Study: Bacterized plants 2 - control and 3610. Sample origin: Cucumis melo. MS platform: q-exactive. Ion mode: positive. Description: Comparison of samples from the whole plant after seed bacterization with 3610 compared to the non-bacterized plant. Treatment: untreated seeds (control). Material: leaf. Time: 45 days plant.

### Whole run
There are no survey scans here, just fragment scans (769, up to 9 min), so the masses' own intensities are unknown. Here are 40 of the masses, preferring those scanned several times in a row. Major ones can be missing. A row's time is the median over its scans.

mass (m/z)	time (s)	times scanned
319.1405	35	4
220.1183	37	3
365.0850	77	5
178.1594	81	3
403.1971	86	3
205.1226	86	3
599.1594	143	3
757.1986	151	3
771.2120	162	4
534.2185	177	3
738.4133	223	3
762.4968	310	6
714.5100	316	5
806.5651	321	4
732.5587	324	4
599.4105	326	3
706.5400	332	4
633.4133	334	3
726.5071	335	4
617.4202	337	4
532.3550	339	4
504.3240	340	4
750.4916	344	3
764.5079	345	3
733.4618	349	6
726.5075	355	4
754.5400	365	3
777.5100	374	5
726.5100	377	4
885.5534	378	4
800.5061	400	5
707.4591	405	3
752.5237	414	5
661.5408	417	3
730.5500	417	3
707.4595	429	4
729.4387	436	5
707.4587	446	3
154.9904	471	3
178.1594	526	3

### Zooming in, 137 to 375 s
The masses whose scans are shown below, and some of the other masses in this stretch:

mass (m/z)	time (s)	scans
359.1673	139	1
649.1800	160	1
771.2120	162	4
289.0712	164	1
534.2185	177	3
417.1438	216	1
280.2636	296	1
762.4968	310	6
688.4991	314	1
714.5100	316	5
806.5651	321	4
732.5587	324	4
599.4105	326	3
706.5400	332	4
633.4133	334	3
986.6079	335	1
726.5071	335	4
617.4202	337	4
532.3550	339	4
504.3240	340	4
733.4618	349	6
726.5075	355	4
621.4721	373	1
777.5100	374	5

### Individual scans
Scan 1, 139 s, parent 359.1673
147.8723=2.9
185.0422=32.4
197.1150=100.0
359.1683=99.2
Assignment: C15H28NaO8+; most likely C15H28O8 as [M+Na]+. No structure assigned. This scan alone may not settle the call.
Fragment ions:
185.0422 C6H10NaO5+
197.1150 C9H18NaO3+
359.1683 C15H28NaO8+ precursor

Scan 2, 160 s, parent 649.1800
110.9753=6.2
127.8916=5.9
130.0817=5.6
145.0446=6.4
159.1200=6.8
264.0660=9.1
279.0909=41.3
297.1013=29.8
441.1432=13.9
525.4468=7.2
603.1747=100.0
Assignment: Mass differences fit CH2O2 to 603.1747. Ranked ion formulas (unconfirmed): C27H37O16S+ 0.19. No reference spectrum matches.

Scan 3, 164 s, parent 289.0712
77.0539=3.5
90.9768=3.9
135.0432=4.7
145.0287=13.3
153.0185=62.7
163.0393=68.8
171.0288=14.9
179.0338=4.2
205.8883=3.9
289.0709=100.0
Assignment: [M+H]+ of C15H12O6; probably Eriodictyol, O=C1CC(c2ccc(O)c(O)c2)Oc2cc(O)cc(O)c21 or a near isomer. Likely class: Linear 1,3-diarylpropanoids.
Fragment ions:
135.0432 C8H7O2+
145.0287 C9H5O2+
153.0185 C7H5O4+
163.0393 C9H7O3+
171.0288 C7H7O5+
179.0338 C9H7O4+
289.0709 C15H13O6+ precursor
Chance of each structure for C15H12O6 [M+H]+:
0.46 Eriodictyol, O=C1CC(c2ccc(O)c(O)c2)Oc2cc(O)cc(O)c21
0.22 2',3,4,4',6'-pentahydroxychalcone, O=C(C=Cc1ccc(O)c(O)c1)c1c(O)cc(O)cc1O
0.32 something else

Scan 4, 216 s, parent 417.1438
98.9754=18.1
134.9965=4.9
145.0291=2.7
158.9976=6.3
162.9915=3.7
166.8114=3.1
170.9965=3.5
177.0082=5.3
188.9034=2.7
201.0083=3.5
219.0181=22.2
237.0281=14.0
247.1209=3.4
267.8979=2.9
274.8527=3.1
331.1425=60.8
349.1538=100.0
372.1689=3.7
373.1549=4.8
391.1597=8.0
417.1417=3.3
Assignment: Reads as metal adduct ion.

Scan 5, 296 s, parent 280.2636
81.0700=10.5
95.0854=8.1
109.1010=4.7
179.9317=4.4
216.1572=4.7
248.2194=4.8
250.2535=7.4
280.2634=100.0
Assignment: C18H34NO+; most likely C18H33NO as [M+H]+. No structure assigned.
Fragment ions:
81.0700 C6H9+
95.0854 C7H11+
109.1010 C8H13+
250.2535 C17H32N+ (loss of CH2O)
280.2634 C18H34NO+ precursor

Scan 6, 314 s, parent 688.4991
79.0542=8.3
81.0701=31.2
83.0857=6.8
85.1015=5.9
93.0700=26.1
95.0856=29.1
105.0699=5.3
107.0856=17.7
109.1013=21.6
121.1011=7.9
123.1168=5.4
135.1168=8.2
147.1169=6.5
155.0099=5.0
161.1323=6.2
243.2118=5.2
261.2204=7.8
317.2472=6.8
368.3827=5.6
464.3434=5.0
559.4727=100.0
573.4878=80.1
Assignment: By mass alone: 161.1323 C12H17+, 147.1169 C11H15+, 135.1168 C10H15+, 123.1168 C9H15+, 121.1011 C9H13+, 109.1013 C8H13+, 107.0856 C8H11+, 105.0699 C8H9+, 95.0856 C7H11+, 93.0700 C7H9+, 85.1015 C6H13+, 83.0857 C6H11+, 81.0701 C6H9+, 79.0542 C6H7+. No confident formula. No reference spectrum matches.

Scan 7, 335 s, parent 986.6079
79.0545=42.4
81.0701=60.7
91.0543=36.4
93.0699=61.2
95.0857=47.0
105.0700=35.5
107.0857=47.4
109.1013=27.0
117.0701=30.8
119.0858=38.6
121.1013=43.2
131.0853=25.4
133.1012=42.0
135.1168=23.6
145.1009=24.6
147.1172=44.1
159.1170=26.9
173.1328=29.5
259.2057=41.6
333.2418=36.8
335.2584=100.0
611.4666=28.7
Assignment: By mass alone: 173.1328 C13H17+, 159.1170 C12H15+, 147.1172 C11H15+, 145.1009 C11H13+, 135.1168 C10H15+, 133.1012 C10H13+, 131.0853 C10H11+, 121.1013 C9H13+, 119.0858 C9H11+, 117.0701 C9H9+, 109.1013 C8H13+, 107.0857 C8H11+, 105.0700 C8H9+, 95.0857 C7H11+, 93.0699 C7H9+, 91.0543 C7H7+, 81.0701 C6H9+, 79.0545 C6H7+. No confident formula. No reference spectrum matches.

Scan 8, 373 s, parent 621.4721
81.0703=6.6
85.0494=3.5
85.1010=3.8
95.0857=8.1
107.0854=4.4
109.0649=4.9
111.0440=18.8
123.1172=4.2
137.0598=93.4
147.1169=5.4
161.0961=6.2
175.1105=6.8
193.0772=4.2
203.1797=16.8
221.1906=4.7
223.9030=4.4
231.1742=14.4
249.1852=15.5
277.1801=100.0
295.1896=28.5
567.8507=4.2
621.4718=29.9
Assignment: Best ion formula, uncertain: C37H65O7+.
Fragment ions:
81.0703 C6H9+
95.0857 C7H11+
107.0854 C8H11+
109.0649 C7H9O+
111.0440 C6H7O2+
123.1172 C9H15+
137.0598 C8H9O2+
147.1169 C11H15+
161.0961 C11H13O+
203.1797 C15H23+
221.1906 C15H25O+
231.1742 C16H23O+
249.1852 C16H25O2+
277.1801 C17H25O3+
295.1896 C17H27O4+
621.4718 C37H65O7+ precursor

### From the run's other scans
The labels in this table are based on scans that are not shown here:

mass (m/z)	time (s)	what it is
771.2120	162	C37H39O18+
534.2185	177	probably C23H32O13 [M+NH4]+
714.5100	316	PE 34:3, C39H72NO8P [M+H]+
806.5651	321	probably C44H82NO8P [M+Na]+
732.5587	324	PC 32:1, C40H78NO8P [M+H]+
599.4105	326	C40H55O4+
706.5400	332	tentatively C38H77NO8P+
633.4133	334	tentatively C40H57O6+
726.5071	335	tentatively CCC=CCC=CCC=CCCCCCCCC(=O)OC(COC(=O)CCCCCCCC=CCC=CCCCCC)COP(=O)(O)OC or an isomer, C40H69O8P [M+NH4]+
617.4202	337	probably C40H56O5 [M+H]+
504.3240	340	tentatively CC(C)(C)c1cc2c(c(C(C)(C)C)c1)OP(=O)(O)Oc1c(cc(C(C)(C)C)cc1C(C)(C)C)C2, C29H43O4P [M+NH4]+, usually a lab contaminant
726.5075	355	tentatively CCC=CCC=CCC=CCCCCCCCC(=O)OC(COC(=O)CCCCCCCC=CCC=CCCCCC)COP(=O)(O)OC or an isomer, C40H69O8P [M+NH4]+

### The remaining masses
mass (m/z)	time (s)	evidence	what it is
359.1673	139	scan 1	probably C15H28O8 [M+Na]+
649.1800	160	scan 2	unlabelled
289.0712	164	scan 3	likely Eriodictyol or an isomer, C15H12O6 [M+H]+
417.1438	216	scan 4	probably a metal adduct ion
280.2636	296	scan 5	probably C18H33NO [M+H]+
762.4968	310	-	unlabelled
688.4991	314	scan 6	unlabelled
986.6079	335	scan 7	unlabelled
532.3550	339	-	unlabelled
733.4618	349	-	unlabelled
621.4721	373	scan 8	tentatively C37H65O7+
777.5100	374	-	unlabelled